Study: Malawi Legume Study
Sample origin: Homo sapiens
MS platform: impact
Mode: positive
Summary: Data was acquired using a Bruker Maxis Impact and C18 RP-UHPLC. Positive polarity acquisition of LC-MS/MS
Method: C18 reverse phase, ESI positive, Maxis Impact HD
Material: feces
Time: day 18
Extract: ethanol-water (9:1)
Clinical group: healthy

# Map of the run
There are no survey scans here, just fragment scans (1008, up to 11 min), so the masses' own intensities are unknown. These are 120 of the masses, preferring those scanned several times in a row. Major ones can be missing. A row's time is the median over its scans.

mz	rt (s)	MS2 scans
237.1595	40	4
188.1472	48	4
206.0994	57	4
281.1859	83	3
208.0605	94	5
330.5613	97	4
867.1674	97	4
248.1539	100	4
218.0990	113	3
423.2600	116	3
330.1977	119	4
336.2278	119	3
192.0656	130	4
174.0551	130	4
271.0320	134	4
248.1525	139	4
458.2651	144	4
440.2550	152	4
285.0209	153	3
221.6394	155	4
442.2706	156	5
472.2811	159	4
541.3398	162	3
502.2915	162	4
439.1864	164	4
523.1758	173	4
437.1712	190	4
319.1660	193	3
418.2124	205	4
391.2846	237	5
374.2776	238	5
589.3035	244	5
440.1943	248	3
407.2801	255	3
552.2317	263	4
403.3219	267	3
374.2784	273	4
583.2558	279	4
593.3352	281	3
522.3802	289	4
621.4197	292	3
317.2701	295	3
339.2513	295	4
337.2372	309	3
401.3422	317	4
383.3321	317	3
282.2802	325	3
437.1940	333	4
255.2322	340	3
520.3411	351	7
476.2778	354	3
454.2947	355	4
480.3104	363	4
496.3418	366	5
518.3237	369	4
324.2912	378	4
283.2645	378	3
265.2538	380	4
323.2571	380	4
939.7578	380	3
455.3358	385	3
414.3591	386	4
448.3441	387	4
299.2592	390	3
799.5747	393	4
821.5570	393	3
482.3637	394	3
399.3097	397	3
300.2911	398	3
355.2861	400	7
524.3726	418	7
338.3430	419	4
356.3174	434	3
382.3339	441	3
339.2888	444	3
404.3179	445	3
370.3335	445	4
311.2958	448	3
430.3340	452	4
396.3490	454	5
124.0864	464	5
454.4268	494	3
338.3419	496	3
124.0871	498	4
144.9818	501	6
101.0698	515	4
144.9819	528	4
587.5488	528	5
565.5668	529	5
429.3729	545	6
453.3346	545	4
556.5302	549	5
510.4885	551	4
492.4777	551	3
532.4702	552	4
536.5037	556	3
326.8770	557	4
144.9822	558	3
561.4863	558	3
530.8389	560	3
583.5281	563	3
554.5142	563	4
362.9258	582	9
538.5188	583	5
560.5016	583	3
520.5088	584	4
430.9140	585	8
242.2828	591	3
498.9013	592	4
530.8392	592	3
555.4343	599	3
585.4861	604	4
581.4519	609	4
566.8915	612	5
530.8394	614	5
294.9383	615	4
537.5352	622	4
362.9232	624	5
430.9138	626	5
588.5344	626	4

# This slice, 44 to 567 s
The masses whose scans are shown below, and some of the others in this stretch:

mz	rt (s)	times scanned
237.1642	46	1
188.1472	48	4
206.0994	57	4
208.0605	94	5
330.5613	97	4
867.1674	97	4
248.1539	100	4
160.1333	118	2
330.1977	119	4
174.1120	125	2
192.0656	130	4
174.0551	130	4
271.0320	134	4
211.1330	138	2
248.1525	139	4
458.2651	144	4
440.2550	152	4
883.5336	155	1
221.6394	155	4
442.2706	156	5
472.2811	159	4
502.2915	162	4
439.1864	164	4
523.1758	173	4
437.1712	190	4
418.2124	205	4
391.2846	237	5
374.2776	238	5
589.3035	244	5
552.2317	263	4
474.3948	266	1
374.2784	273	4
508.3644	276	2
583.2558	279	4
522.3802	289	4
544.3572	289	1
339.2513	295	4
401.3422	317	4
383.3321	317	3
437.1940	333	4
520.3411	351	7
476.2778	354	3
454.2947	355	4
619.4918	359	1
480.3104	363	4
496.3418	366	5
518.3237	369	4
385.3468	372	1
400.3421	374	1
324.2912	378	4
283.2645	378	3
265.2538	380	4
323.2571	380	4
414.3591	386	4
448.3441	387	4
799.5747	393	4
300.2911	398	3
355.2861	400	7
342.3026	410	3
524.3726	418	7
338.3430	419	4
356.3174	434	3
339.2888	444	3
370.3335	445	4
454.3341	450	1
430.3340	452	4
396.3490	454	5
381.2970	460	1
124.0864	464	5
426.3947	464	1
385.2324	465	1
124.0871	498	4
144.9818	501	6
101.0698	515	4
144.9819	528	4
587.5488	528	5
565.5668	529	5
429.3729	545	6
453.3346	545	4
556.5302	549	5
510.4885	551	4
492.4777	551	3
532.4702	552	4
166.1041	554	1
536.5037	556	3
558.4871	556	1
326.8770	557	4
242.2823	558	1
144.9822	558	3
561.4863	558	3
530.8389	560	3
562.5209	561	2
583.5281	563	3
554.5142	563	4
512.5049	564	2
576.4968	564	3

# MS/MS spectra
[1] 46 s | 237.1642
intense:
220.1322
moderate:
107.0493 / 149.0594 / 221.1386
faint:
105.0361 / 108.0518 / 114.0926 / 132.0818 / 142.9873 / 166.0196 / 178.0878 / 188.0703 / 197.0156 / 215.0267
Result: Unknown.

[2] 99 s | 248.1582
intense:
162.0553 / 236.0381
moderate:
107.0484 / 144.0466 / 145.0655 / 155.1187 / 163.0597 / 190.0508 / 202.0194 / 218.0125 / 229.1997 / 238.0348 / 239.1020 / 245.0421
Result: No annotation.

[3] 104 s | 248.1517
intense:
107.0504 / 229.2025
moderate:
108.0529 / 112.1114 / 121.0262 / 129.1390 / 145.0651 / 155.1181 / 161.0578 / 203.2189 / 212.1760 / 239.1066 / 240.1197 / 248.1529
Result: Precursor loses HCl to 212.1760. By mass alone: 129.1390 C7H17N2+, 112.1114 C7H14N+.

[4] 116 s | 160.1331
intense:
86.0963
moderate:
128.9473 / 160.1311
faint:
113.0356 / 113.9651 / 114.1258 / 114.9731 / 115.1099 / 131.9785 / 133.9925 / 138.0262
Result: Ion formula C8H18NO2+; adduct and structure open.
Peak formulas, by exact mass: 86.0963 C5H12N+ (C3H6O2 lost)

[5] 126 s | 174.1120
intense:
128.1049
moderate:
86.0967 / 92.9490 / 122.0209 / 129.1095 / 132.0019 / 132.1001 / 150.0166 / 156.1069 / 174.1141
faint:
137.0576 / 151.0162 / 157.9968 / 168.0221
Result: Ion formula probably C8H16NO3+. A better scan would help confirm this.

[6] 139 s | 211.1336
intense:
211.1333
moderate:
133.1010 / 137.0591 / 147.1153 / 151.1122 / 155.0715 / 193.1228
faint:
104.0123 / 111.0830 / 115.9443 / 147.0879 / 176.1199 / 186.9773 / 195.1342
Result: Ion formula C12H19O3+; adduct and structure open.
Peak formulas, by exact mass: 133.1010 C10H13+ (C2H6O3 lost) | 137.0591 C8H9O2+ (C4H10O lost) | 151.1122 C10H15O+ (C2H4O2 lost) | 155.0715 C8H11O3+ (C4H8 lost) | 193.1228 C12H17O2+ (H2O lost) | 211.1333 C12H19O3+ precursor
Structure candidates for C12H18O3 [M+H]+, most likely first: 0.26 Jasmonic acid, CCC=CCC1C(=O)CCC1CC(=O)O | 0.04 2-(2-but-2-enyl-3-methyl-4-oxocyclopentyl)acetic acid, CC=CCC1C(CC(=O)O)CC(=O)C1C | 0.70 something else

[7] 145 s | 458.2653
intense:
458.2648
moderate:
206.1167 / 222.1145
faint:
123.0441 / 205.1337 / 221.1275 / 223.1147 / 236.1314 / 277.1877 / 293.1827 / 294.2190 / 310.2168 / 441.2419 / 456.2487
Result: C25H36N3O5+; most likely C25H35N3O5 as [M+H]+. No structure assigned. Class: Phenols.
Peak formulas, by exact mass: 123.0441 C7H7O2+ | 205.1337 C12H17N2O+ | 206.1167 C12H16NO2+ | 221.1275 C12H17N2O2+ | 294.2190 C16H28N3O2+ | 310.2168 C21H28NO+ | 441.2419 C25H33N2O5+ (NH3 lost) | 458.2648 C25H36N3O5+ precursor

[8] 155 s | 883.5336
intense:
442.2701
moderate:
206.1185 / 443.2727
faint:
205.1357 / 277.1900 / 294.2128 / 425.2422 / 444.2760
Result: Ion formula C50H71N6O8+; adduct and structure open.
Peak formulas, by exact mass: 206.1185 C12H16NO2+ | 277.1900 C16H25N2O2+ | 442.2701 C25H36N3O4+

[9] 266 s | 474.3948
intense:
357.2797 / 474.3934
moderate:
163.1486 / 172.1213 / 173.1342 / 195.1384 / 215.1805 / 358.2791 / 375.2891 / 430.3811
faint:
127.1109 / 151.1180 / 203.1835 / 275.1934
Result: Ion formula C30H52NO3+; adduct and structure open.
Peak formulas, by exact mass: 127.1109 C8H15O+ | 163.1486 C12H19+ | 195.1384 C12H19O2+ | 215.1805 C16H23+ | 357.2797 C24H37O2+ | 375.2891 C24H39O3+ (C6H13N lost) | 474.3934 C30H52NO3+ precursor

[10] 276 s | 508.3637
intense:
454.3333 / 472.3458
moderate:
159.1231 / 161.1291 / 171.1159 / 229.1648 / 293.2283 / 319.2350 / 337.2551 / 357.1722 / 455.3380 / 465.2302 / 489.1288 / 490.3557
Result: Ion formula C29H50NO6+; adduct and structure open. Class: Steroids and steroid derivatives.
Peak formulas, by exact mass: 171.1159 C13H15+ | 454.3333 C29H44NO3+ (3 H2O lost) | 472.3458 C29H46NO4+ (2 H2O lost) | 490.3557 C29H48NO5+ (H2O lost)
Structure candidates for C29H49NO6 [M+H]+, most likely first: 0.05 CC(C)OC(=O)CNC(=O)CCC(C)C1CCC2C3C(O)CC4CC(O)CCC4(C)C3CC(O)C12C | 0.04 CC(CCC(=O)NCCCCC(=O)O)C1CCC2C3C(O)C(O)C4CC(O)CCC4(C)C3CCC12C (in silico) | 0.03 CCC1C(O)C2C(CC(O)C3(C)C(C(C)CCC(=O)NCCC(=O)O)CCC23)C2(C)CCC(O)CC12 | 0.88 something else

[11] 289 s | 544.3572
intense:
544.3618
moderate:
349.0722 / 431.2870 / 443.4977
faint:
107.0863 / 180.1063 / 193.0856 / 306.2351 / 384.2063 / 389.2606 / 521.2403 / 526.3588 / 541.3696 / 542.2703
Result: Ion formula C30H51NNaO6+; adduct and structure open. This ion alone may not settle the call.

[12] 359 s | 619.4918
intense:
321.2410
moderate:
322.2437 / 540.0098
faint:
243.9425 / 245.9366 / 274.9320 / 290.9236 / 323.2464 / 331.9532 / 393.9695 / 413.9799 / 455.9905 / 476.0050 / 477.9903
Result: Ion formula C36H68NaO6+; adduct and structure open.

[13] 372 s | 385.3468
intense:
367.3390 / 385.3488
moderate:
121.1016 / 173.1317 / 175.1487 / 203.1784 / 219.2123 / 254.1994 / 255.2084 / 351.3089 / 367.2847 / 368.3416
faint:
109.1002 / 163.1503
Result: Ion formula C27H45O+; adduct and structure open.
Peak formulas, by exact mass: 109.1002 C8H13+ | 121.1016 C9H13+ | 173.1317 C13H17+ | 175.1487 C13H19+ | 203.1784 C15H23+ | 219.2123 C16H27+ | 367.3390 C27H43+ (H2O lost) | 385.3488 C27H45O+ precursor

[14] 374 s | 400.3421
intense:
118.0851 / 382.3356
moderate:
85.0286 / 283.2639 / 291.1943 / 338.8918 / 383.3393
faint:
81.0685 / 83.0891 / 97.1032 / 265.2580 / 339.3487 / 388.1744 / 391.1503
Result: Ion formula C23H46NO4+; adduct and structure open.
Peak formulas, by exact mass: 85.0286 C4H5O2+ | 118.0851 C5H12NO2+ | 283.2639 C18H35O2+

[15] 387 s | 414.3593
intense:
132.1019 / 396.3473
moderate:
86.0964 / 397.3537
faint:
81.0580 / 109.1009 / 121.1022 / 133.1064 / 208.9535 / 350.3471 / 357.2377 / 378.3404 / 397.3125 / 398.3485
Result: Ion formula C24H48NO4+; adduct and structure open. Class: Carboxylic acids and derivatives.
Peak formulas, by exact mass: 86.0964 C5H12N+ | 109.1009 C8H13+ | 132.1019 C6H14NO2+ | 396.3473 C24H46NO3+ (H2O lost)

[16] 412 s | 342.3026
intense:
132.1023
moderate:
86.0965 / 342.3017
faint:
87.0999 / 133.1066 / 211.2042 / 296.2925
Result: C20H40NO3+; most likely C20H39NO3 as [M+H]+. No structure assigned. Class: Carboxylic acids and derivatives.
Peak formulas, by exact mass: 86.0965 C5H12N+ | 132.1023 C6H14NO2+ | 211.2042 C14H27O+ | 342.3017 C20H40NO3+ precursor

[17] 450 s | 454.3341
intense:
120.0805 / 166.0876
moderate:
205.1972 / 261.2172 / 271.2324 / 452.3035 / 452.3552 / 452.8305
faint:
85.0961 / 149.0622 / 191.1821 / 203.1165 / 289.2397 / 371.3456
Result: C29H44NO3+; most likely C29H43NO3 as [M+H]+. No structure assigned.
Peak formulas, by exact mass: 120.0805 C8H10N+ | 166.0876 C9H12NO2+

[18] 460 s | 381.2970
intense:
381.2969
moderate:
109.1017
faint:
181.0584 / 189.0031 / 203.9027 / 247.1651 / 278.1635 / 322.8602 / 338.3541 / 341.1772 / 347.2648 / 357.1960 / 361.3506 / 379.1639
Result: Ion formula probably C23H41O4+. A better scan would help confirm this.

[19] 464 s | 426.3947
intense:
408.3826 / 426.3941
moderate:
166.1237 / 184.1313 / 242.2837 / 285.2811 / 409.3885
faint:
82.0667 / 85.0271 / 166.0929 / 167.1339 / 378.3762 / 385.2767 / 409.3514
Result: Ion formula probably C26H52NO3+.
Peak formulas, by exact mass: 166.1237 C10H16NO+ | 242.2837 C16H36N+ | 285.2811 C18H37O2+ | 378.3762 C25H48NO+ (CH4O2 lost) | 408.3826 C26H50NO2+ (H2O lost) | 426.3941 C26H52NO3+ precursor

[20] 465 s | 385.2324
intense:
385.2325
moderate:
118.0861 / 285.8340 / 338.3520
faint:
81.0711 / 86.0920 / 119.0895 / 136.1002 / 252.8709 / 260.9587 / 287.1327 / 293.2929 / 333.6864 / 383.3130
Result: Ion formula probably C22H34NaO4+. This ion alone may not settle the call.

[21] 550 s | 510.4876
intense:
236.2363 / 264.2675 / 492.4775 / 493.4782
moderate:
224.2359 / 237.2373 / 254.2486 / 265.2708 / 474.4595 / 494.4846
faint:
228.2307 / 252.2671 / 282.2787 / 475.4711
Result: Level 3: Cer 32:1;O2 | C32H63NO3 | [M+H]+.
Peak formulas, by exact mass: 224.2359 C15H30N+ | 228.2307 C14H30NO+ | 236.2363 C16H30N+ | 252.2671 C17H34N+ | 254.2486 C16H32NO+ | 264.2675 C18H34N+ | 282.2787 C18H36NO+ | 492.4775 C32H62NO2+ (H2O lost)

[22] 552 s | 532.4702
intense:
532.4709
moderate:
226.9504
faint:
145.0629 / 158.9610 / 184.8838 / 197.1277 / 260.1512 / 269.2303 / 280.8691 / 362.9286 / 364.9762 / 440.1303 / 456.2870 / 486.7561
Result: Comes out with scan 21, and the two masses fit one molecule, C32H63NO3, as [M+H]+ there and [M+Na]+ here. That would make the ion C32H63NNaO3+.

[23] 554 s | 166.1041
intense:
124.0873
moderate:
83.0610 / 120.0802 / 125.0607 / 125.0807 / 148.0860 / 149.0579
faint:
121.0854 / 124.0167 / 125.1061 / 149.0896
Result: Unknown.

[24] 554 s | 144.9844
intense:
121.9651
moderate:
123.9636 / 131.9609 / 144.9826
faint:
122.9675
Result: Reads as inorganic or metal-containing ion.

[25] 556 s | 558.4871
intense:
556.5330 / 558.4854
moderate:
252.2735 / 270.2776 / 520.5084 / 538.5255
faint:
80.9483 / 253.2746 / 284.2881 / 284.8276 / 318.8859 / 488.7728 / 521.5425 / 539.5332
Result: Ion formula C34H65NNaO3+; adduct and structure open. This ion alone may not settle the call.

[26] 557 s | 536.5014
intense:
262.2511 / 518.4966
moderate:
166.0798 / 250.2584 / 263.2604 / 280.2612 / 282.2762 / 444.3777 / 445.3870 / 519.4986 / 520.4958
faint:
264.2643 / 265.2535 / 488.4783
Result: C34H66NO3+; most likely C34H65NO3 as [M+H]+. No structure assigned.
Peak formulas, by exact mass: 262.2511 C18H32N+ | 265.2535 C18H33O+ | 518.4966 C34H64NO2+ (H2O lost)

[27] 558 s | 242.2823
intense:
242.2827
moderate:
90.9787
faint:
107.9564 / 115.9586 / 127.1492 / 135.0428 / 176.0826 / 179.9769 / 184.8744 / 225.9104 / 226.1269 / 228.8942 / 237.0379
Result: Ion formula probably C16H36N+. A better scan would help confirm this.

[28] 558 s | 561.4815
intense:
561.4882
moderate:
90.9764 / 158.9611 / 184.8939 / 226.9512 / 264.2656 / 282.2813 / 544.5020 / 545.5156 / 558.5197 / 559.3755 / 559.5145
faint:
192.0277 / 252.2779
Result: Ion formula probably C34H66NaO4+. This ion alone may not settle the call. Some main peaks are unassigned, so the spectrum may be mixed.

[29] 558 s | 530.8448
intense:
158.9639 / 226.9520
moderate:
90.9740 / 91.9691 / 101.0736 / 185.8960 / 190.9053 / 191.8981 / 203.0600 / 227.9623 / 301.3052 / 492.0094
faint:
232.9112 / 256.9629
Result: Reads as inorganic or metal-containing ion. A better scan would help confirm this.

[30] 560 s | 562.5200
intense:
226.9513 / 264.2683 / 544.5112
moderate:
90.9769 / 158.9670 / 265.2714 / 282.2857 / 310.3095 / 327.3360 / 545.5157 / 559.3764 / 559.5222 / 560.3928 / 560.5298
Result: Ion formula C36H68NO3+; adduct and structure open. A better scan would help confirm this.

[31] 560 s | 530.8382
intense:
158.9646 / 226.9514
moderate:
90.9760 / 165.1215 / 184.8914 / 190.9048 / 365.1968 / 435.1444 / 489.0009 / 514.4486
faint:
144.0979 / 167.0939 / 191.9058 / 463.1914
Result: Not annotated.

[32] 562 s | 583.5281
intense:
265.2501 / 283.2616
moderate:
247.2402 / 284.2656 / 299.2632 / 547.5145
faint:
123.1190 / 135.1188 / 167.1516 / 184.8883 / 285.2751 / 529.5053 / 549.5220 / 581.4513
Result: Ion formula C36H71O5+; adduct and structure open. A better scan would help confirm this.

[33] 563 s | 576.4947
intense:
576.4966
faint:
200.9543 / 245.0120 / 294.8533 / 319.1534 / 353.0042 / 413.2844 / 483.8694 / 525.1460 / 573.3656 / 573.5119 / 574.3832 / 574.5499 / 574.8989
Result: Ion formula C34H67NNaO4+; adduct and structure open. This ion alone may not settle the call.

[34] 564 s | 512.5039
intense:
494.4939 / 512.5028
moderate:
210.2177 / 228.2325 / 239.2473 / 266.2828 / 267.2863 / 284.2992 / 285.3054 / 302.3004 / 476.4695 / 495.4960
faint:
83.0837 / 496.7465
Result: Ion formula C32H66NO3+; adduct and structure open. A better scan would help confirm this.

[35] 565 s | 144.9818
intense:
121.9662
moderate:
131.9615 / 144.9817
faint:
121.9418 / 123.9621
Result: Reads as inorganic or metal-containing ion.

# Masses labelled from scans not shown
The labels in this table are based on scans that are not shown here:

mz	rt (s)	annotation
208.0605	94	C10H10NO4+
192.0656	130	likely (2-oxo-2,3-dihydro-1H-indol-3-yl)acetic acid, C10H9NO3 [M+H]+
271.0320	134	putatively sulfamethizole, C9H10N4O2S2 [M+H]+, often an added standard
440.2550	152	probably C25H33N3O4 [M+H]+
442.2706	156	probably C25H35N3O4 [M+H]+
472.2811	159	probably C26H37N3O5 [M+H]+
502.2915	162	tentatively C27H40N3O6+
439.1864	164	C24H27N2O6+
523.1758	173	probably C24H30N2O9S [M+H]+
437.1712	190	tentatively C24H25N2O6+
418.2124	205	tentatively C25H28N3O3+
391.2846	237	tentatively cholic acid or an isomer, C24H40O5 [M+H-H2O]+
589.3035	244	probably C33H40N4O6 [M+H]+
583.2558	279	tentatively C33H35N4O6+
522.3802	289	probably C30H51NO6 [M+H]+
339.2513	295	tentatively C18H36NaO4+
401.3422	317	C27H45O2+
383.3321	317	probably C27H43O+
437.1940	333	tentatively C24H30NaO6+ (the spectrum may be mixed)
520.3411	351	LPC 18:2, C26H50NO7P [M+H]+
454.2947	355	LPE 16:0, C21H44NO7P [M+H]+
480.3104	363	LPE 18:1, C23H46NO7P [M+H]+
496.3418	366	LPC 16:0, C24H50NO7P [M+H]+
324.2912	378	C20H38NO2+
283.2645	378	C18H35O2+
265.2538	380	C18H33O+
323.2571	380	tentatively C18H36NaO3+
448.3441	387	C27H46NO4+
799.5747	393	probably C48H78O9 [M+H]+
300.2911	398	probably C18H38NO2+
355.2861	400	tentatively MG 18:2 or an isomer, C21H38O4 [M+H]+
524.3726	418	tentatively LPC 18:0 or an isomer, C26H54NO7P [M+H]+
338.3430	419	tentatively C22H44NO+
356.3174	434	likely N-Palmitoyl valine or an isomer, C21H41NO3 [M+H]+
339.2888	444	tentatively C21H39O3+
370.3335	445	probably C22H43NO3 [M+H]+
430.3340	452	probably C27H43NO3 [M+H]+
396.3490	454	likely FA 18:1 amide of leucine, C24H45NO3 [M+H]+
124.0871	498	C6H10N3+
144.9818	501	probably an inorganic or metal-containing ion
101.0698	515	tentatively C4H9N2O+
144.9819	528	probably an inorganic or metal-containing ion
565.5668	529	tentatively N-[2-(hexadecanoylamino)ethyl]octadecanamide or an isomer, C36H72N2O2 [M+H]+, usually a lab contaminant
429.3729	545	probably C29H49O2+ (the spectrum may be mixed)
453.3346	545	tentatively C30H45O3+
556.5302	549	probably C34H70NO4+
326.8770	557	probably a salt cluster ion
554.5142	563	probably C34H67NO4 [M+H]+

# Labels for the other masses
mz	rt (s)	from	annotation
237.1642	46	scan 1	unknown
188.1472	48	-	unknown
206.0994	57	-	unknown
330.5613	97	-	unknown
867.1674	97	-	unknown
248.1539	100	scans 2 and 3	unknown
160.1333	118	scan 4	C8H18NO2+
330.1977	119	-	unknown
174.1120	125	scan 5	tentatively C8H16NO3+
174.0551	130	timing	probably [M+H-H2O]+ of the molecule that gives 192.0656 (likely (2-oxo-2,3-dihydro-1H-indol-3-yl)acetic acid)
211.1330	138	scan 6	C12H19O3+
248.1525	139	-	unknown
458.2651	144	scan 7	probably C25H35N3O5 [M+H]+
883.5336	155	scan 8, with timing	probably [2M+H]+ of the molecule that gives 442.2706 (C25H35N3O4)
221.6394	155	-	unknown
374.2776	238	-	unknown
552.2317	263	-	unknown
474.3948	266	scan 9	C30H52NO3+
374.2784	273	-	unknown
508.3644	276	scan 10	C29H50NO6+
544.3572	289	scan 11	probably C30H51NNaO6+
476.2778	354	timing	probably [M+Na]+ of the molecule that gives 454.2947 (LPE 16:0)
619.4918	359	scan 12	C36H68NaO6+
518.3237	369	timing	probably [M+Na]+ of the molecule that gives 496.3418 (LPC 16:0)
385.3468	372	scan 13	C27H45O+
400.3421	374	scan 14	C23H46NO4+
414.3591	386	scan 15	C24H48NO4+
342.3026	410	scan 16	probably C20H39NO3 [M+H]+
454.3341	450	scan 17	probably C29H43NO3 [M+H]+
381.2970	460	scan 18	tentatively C23H41O4+
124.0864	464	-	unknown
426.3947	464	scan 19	tentatively C26H52NO3+
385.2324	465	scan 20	tentatively C22H34NaO4+
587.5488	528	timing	probably [M+Na]+ of the molecule that gives 565.5668 (tentatively N-[2-(hexadecanoylamino)ethyl]octadecanamide or an isomer), usually a lab contaminant
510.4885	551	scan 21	Cer 32:1;O2, C32H63NO3 [M+H]+
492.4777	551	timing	probably [M+H-H2O]+ of the molecule that gives 510.4885 (Cer 32:1;O2)
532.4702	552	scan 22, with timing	probably [M+Na]+ of the molecule that gives 510.4885 (Cer 32:1;O2)
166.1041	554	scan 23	unknown
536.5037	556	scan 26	probably C34H65NO3 [M+H]+
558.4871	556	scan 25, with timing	probably [M+Na]+ of the molecule that gives 536.5037 (C34H65NO3)
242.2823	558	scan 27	tentatively C16H36N+
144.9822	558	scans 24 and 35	probably an inorganic or metal-containing ion
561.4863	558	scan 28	tentatively C34H66NaO4+ (the spectrum may be mixed)
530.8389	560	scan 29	probably an inorganic or metal-containing ion
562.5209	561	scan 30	probably C36H68NO3+
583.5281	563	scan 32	probably C36H71O5+
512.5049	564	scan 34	probably C32H66NO3+
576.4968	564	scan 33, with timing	probably [M+Na]+ of the molecule that gives 554.5142 (C34H67NO4)

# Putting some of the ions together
- At 130 s, 2 masses probably come from one molecule, likely (2-oxo-2,3-dihydro-1H-indol-3-yl)acetic acid (C10H9NO3): 192.0656 [M+H]+ and 174.0551 [M+H-H2O]+.
- At 156 s, 2 masses probably come from one molecule, C25H35N3O4: 442.2706 [M+H]+ and 883.5336 [2M+H]+.
- At 355 s, 2 masses probably come from one molecule, LPE 16:0 (C21H44NO7P): 454.2947 [M+H]+ and 476.2778 [M+Na]+.
- At 366 s, 2 masses probably come from one molecule, LPC 16:0 (C24H50NO7P): 496.3418 [M+H]+ and 518.3237 [M+Na]+.
- At 529 s, 2 masses probably come from one molecule, tentatively N-[2-(hexadecanoylamino)ethyl]octadecanamide or an isomer (C36H72N2O2), usually a lab contaminant: 565.5668 [M+H]+ and 587.5488 [M+Na]+.
- At 551 s, 3 masses probably come from one molecule, Cer 32:1;O2 (C32H63NO3): 510.4885 [M+H]+, 532.4702 [M+Na]+ and 492.4777 [M+H-H2O]+.
- At 556 s, 2 masses probably come from one molecule, C34H65NO3: 536.5037 [M+H]+ and 558.4871 [M+Na]+.
- At 563 s, 2 masses probably come from one molecule, C34H67NO4: 554.5142 [M+H]+ and 576.4968 [M+Na]+.